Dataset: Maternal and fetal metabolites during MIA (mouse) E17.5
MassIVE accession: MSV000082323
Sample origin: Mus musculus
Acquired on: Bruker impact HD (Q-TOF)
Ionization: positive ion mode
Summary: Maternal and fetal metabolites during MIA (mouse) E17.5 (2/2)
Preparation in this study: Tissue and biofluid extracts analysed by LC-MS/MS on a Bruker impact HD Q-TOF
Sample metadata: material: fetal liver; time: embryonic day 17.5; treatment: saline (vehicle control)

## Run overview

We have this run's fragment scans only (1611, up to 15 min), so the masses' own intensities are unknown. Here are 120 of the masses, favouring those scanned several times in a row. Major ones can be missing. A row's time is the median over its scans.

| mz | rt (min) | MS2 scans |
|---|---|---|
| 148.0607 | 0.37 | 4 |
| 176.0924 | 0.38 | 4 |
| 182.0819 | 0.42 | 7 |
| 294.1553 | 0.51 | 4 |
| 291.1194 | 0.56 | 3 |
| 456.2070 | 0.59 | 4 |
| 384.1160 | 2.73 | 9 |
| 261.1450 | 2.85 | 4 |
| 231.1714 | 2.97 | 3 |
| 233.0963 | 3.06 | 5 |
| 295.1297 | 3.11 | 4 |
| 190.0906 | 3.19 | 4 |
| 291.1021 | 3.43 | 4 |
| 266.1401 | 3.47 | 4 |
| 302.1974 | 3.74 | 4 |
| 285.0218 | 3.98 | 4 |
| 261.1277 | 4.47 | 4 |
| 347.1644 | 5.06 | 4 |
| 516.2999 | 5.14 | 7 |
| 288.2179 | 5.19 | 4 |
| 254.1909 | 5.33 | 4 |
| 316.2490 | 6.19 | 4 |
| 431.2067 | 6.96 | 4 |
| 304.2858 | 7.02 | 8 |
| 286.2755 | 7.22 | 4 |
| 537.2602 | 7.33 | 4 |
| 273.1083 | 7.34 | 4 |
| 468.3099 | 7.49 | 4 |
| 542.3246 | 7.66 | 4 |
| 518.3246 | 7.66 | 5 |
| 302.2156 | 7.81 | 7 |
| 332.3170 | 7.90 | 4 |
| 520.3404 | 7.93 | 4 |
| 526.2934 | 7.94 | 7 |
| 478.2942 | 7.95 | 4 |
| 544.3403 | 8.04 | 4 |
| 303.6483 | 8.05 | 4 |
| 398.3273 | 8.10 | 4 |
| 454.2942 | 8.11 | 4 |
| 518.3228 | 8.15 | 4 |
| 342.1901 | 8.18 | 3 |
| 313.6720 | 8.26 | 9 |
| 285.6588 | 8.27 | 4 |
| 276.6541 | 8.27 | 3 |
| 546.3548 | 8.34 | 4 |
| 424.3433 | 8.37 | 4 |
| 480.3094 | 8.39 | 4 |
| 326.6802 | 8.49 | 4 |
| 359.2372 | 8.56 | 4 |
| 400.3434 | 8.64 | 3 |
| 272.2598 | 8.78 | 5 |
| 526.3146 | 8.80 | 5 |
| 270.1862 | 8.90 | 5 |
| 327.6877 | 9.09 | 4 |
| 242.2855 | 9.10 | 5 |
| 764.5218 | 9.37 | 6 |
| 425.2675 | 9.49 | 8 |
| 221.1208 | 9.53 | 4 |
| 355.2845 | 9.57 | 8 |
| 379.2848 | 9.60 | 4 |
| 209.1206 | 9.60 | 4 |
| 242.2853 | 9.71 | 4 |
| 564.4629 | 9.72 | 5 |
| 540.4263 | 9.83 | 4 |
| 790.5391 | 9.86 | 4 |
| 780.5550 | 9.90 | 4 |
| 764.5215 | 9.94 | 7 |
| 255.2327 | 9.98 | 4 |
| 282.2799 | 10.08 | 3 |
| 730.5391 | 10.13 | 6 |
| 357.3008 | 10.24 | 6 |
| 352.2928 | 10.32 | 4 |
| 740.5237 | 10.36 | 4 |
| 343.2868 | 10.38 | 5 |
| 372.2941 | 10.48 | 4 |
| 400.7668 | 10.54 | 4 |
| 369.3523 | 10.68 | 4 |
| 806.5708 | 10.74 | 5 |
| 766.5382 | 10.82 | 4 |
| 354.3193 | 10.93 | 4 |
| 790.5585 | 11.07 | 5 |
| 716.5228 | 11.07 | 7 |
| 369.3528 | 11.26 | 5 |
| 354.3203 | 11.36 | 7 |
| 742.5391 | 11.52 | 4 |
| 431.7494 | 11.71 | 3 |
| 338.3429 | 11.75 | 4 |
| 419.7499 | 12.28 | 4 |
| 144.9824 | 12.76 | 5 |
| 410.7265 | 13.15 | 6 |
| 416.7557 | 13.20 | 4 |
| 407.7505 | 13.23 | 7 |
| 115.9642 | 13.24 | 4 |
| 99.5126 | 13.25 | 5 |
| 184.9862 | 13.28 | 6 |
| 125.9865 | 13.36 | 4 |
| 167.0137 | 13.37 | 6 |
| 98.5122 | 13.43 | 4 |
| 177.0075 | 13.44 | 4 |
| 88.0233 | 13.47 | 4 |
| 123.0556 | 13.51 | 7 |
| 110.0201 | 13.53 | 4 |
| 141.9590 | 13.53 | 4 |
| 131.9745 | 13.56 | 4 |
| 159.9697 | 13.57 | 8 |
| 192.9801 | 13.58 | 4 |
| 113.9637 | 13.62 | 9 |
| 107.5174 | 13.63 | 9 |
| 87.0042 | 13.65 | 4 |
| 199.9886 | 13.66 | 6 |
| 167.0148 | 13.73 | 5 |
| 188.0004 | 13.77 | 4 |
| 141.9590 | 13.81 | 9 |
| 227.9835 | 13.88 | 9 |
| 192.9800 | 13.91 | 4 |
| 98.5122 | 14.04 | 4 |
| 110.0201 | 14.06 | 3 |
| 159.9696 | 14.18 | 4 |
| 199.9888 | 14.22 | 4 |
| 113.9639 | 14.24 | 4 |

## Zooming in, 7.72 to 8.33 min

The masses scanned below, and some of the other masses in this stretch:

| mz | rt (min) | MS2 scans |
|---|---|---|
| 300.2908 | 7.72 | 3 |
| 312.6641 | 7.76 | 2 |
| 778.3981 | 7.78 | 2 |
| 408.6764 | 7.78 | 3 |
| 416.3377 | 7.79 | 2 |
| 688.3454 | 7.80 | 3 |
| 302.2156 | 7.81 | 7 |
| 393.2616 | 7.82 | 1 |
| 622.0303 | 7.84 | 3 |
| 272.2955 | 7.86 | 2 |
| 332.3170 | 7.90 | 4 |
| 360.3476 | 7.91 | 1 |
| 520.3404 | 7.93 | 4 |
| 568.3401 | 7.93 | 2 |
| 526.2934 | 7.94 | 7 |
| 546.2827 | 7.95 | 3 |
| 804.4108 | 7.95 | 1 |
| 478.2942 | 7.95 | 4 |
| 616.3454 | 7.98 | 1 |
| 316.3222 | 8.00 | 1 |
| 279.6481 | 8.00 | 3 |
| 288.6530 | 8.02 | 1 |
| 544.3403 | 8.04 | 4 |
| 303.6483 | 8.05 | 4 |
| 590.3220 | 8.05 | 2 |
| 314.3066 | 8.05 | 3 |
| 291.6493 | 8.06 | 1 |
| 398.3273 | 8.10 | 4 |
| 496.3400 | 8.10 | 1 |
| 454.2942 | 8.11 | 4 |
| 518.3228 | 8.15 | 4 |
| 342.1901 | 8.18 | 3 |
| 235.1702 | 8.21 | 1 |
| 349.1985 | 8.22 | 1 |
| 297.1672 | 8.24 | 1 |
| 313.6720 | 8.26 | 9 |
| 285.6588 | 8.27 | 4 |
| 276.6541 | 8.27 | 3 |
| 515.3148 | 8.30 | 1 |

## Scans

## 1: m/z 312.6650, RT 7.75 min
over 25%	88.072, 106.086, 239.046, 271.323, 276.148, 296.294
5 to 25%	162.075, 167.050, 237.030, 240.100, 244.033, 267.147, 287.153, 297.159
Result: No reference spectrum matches. No formula scored well. Low-mass fragments fit 106.086 C4H12NO2+.

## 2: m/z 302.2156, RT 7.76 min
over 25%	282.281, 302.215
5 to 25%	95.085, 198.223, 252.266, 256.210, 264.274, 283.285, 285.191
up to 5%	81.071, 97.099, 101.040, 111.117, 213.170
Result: Ion formula probably C16H32NO2S+.

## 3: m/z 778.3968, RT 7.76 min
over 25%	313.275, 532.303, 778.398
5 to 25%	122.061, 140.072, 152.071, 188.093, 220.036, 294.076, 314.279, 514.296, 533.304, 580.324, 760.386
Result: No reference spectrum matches. No formula scored well. Precursor loses H2O to 760.386. Low-mass fragments fit 152.071 C8H10NO2+, 140.072 C7H10NO2+.

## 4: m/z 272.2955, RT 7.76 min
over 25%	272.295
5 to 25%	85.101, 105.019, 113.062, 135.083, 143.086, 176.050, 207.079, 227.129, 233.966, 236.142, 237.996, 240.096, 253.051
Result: Ion formula probably C17H38NO+. This scan alone may not settle the call.

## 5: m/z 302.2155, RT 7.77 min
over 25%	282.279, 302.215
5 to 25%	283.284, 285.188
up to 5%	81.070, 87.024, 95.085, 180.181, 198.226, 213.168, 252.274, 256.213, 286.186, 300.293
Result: Ion formula probably C16H32NO2S+.

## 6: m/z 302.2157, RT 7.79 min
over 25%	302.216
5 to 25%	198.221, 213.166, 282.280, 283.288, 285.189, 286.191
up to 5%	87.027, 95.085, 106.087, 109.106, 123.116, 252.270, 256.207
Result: Ion formula probably C16H32NO2S+.

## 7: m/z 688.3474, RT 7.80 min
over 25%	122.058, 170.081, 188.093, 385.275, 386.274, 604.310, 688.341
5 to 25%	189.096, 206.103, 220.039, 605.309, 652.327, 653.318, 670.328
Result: Ion formula probably C33H55NO12P+. Estimated probability 0.60.
Structure candidates for C33H54NO12P [M+H]+, most likely first:
- CCC=CCC=CCC=CCC=CCC=CCC=CCCC(=O)OC(CO)COP(=O)(O)OCCNCC1(O)OCC(O)C(O)C1O: 17%
- CCC=CCC=CCC=CCC=CCC=CCC=CCCC(=O)OCC(O)COP(=O)(O)OCCNCC1(O)OCC(O)C(O)C1O: 17%
- not listed: 66%
Peak formulas, by exact mass:
- 170.081 C8H12NO3+
- 188.093 C8H14NO4+
- 206.103 C8H16NO5+
- 385.275 C25H37O3+
- 605.309 C29H50O11P+
- 652.327 C33H51NO10P+
- 688.341 C33H55NO12P+ (precursor)

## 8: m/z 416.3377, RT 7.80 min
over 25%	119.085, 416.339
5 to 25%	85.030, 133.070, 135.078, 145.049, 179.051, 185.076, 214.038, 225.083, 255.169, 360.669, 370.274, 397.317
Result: Ion formula probably C23H46NO5+. This scan alone may not settle the call. Estimated probability 0.71.
Peak formulas, by exact mass:
- 119.085 C9H11+
- 145.049 C6H9O4+
- 416.339 C23H46NO5+ (precursor)

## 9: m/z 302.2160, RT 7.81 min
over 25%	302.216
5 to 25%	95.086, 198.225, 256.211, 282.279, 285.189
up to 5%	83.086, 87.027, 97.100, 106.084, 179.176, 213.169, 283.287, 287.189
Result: Ion formula probably C16H32NO2S+. This scan alone may not settle the call.

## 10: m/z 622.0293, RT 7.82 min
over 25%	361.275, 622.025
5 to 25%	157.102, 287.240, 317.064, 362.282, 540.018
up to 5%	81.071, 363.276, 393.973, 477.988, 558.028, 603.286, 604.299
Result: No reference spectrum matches. No formula scored well. Low-mass fragments fit 157.102 C12H13+.

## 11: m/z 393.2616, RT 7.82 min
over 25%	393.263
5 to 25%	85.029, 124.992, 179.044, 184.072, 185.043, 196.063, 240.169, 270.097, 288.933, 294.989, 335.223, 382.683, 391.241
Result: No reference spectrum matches. No formula scored well. Low-mass fragments fit 85.029 C4H5O2+.

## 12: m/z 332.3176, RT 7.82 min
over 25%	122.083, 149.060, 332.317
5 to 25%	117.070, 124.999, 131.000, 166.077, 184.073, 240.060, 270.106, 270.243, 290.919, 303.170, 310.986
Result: Ion formula probably C19H42NO3+. This scan alone may not settle the call.

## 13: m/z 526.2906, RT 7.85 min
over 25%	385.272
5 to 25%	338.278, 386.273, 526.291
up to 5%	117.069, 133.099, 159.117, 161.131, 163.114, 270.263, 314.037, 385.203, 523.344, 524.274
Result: LPE 22:6, C27H44NO7P, [M+H]+; lysophosphatidylethanolamine by its class-specific fragments.
Peak formulas, by exact mass:
- 117.069 C9H9+
- 526.291 C27H45NO7P+ (precursor)

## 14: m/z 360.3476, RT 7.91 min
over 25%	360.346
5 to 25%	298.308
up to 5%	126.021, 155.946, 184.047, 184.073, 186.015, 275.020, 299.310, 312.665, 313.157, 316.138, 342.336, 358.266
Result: Ion formula probably C21H46NO3+.

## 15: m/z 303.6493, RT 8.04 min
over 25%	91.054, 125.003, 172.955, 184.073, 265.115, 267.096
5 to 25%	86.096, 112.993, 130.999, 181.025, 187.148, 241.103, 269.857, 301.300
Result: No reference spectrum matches. No formula scored well. Low-mass fragments fit 91.054 C7H7+, 86.096 C5H12N+.

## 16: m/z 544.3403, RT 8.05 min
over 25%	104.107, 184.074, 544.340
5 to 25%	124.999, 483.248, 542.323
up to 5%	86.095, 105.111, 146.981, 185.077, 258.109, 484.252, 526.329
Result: Probably LPC 20:4, C28H50NO7P, as [M+H]+. Estimated probability 0.88.
Peak formulas, by exact mass:
- 104.107 C5H14NO+
- 124.999 C2H6O4P+
- 184.074 C5H15NO4P+
- 544.340 C28H51NO7P+ (precursor)

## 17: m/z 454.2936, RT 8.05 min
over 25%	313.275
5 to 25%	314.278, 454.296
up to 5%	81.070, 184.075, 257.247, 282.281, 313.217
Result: Fragments are those of a lysophosphatidylethanolamine. Mass fits LPE 16:0, C21H44NO7P, as [M+H]+.
Peak formulas, by exact mass:
- 313.275 C19H37O3+

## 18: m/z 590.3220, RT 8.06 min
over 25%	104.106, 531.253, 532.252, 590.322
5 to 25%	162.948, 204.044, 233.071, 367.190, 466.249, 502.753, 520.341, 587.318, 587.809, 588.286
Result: Probably LPC 22:6, C30H50NO7P, as [M+Na]+. Estimated probability 0.75.
Peak formulas, by exact mass:
- 104.106 C5H14NO+
- 466.249 C28H37NO3P+
- 531.253 C27H41NaO7P+
- 590.322 C30H50NNaO7P+ (precursor)

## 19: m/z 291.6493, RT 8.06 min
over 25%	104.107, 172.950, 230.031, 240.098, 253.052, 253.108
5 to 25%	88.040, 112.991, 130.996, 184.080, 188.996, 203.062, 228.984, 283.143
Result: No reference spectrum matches. No formula scored well. Low-mass fragments fit 88.040 C3H6NO2+.

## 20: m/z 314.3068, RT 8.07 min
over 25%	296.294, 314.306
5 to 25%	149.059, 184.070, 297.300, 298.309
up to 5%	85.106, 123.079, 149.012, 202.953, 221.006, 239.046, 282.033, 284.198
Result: Ion C19H40NO2+, likely [M+H]+ of C19H39NO2; structure open. This scan alone may not settle the call. Estimated probability 0.75.
Peak formulas, by exact mass:
- 296.294 C19H38NO+
- 314.306 C19H40NO2+ (precursor)

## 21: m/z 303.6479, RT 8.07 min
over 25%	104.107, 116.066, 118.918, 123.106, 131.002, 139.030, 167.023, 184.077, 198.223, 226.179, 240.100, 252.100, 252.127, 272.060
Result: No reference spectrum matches. No formula scored well.

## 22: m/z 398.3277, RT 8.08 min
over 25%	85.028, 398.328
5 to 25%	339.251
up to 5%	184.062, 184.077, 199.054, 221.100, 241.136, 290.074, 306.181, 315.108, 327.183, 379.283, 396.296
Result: Ion formula probably C23H44NO4+. Estimated probability 0.81.
Peak formulas, by exact mass:
- 85.028 C4H5O2+
- 339.251 C20H35O4+
- 398.328 C23H44NO4+ (precursor)

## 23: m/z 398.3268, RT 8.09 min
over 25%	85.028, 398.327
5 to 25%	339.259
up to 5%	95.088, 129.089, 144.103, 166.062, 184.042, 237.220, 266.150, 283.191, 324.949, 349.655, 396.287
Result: Ion formula C23H44NO4+; adduct and structure open. Estimated probability 0.99. Class: Fatty Acyls.
Peak formulas, by exact mass:
- 85.028 C4H5O2+
- 144.103 C7H14NO2+
- 237.220 C16H29O+
- 283.191 C16H27O4+
- 398.327 C23H44NO4+ (precursor)

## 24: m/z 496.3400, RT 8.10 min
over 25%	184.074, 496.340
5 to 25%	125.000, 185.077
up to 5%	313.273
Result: Ion formula C24H51NO7P+; adduct and structure open. Estimated probability 0.99. Class: Glycerophospholipids.
Peak formulas, by exact mass:
- 125.000 C2H6O4P+
- 184.074 C5H15NO4P+
- 496.340 C24H51NO7P+ (precursor)

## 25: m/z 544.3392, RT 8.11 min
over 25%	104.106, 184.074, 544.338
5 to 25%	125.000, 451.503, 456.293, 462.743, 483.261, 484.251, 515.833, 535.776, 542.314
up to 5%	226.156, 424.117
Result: Fragments are those of a lysophosphatidylcholine. Mass fits LPC 20:4, C28H50NO7P, as [M+H]+.
Peak formulas, by exact mass:
- 104.106 C5H14NO+
- 125.000 C2H6O4P+
- 184.074 C5H15NO4P+
- 226.156 C9H25NO3P+
- 544.338 C28H51NO7P+ (precursor)

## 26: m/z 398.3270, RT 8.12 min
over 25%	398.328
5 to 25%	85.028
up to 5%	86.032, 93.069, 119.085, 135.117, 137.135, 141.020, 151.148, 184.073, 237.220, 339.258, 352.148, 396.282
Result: Ion formula probably C23H44NO4+. Estimated probability 0.89. Class: Fatty Acyls.
Peak formulas, by exact mass:
- 85.028 C4H5O2+
- 93.069 C7H9+
- 119.085 C9H11+
- 135.117 C10H15+
- 151.148 C11H19+
- 237.220 C16H29O+
- 398.328 C23H44NO4+ (precursor)

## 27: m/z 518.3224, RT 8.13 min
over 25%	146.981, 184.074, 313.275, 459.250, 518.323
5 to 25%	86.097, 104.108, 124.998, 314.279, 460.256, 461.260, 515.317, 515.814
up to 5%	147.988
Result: Lipid LPC 16:0 (C24H50NO7P, [M+Na]+); chains and positions are not fixed. Estimated probability 0.91.
Peak formulas, by exact mass:
- 86.097 C5H12N+
- 104.108 C5H14NO+
- 146.981 C2H5NaO4P+
- 313.275 C19H37O3+
- 459.250 C21H41NaO7P+
- 461.260 C21H43NaO7P+
- 518.323 C24H50NNaO7P+ (precursor)

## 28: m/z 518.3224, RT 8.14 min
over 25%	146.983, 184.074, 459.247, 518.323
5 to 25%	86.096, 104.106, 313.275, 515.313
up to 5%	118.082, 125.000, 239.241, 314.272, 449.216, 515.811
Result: Probably LPC 16:0, C24H50NO7P, as [M+Na]+. Estimated probability 0.82.
Peak formulas, by exact mass:
- 86.096 C5H12N+
- 104.106 C5H14NO+
- 146.983 C2H5NaO4P+
- 313.275 C19H37O3+
- 459.247 C21H41NaO7P+
- 518.323 C24H50NNaO7P+ (precursor)

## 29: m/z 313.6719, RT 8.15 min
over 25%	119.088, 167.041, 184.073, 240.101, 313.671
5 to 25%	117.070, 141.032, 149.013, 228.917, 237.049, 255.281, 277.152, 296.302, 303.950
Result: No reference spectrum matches. No formula scored well.

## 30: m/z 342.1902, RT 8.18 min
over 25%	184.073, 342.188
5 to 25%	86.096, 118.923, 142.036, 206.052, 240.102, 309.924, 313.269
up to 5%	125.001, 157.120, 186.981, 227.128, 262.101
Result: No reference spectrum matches. Tentative formulas, best first: C17H28NO6+ 0.33. Low-mass fragments fit 86.096 C5H12N+.

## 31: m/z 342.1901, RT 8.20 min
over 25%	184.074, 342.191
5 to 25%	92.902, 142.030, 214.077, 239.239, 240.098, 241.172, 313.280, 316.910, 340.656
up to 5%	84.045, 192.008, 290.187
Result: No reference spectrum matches. Tentative formulas, best first: C17H28NO6+ 0.32. Low-mass fragments fit 84.045 C4H6NO+.

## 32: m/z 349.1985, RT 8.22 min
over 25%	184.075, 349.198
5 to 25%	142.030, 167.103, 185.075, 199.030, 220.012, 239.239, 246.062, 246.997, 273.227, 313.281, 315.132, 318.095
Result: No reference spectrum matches. Tentative formulas, best first: C16H33N2O2S2+ 0.08.

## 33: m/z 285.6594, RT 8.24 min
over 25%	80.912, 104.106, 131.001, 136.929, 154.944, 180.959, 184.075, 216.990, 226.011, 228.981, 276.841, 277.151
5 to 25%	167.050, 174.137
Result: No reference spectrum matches. No formula scored well.

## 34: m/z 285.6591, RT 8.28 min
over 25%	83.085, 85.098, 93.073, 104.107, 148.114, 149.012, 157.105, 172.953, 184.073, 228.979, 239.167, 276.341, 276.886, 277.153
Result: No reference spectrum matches. No formula scored well. Low-mass fragments fit 83.085 C6H11+.

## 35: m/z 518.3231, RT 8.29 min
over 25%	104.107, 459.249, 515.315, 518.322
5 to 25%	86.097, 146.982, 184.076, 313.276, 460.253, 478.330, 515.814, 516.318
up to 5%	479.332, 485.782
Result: Probably LPC 16:0, C24H50NO7P, as [M+Na]+. Estimated probability 0.89.
Peak formulas, by exact mass:
- 86.097 C5H12N+
- 104.107 C5H14NO+
- 146.982 C2H5NaO4P+
- 184.076 C12H10NO+
- 459.249 C21H41NaO7P+
- 518.322 C24H50NNaO7P+ (precursor)

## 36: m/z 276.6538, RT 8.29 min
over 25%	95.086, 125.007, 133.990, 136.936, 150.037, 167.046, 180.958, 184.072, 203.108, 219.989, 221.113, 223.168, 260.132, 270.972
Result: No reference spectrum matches. No formula scored well.

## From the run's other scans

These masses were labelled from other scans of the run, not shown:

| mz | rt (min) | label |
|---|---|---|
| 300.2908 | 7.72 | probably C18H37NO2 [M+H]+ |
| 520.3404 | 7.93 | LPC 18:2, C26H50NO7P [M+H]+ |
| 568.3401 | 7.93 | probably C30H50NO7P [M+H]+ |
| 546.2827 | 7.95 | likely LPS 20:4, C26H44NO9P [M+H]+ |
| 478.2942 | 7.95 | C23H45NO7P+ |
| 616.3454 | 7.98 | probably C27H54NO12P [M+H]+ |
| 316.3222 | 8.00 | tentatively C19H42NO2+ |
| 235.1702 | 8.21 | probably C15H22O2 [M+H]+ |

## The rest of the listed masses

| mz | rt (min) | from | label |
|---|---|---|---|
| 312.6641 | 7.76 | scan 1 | unassigned |
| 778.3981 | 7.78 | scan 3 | unassigned |
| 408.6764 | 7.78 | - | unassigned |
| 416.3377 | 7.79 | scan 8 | tentatively C23H46NO5+ |
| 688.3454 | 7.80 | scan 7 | tentatively C33H55NO12P+ |
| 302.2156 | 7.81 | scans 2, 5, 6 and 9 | tentatively C16H32NO2S+ |
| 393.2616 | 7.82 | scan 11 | unassigned |
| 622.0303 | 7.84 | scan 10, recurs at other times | unassigned (perhaps background, or a peak's tail) |
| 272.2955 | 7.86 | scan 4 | tentatively C17H38NO+ |
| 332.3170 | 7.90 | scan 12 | tentatively C19H42NO3+ |
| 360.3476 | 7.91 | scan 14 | tentatively C21H46NO3+ |
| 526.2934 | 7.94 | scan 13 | LPE 22:6, C27H44NO7P [M+H]+ |
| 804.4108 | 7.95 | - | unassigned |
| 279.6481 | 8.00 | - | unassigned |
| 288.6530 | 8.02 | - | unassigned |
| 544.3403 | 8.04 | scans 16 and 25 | likely LPC 20:4, C28H50NO7P [M+H]+ |
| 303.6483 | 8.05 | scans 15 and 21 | unassigned |
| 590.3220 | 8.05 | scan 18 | likely LPC 22:6, C30H50NO7P [M+Na]+ |
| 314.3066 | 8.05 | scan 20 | probably C19H39NO2 [M+H]+ |
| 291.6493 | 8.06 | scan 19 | unassigned |
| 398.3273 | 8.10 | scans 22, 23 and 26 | tentatively C23H44NO4+ |
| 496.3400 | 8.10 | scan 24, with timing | probably [M+H]+ of the molecule that gives 518.3228 (LPC 16:0) |
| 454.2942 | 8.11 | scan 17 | LPE 16:0, C21H44NO7P [M+H]+ |
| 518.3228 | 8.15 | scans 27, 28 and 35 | LPC 16:0, C24H50NO7P [M+Na]+ |
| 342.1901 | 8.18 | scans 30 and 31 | unassigned |
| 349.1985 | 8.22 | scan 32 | unassigned |
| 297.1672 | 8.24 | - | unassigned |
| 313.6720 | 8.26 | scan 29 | unassigned |
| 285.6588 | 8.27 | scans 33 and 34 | unassigned |
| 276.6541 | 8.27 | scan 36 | unassigned |
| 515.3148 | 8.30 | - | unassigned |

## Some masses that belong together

- At 8.15 min, 2 masses probably come from one molecule, LPC 16:0 (C24H50NO7P): 518.3228 [M+Na]+ and 496.3400 [M+H]+.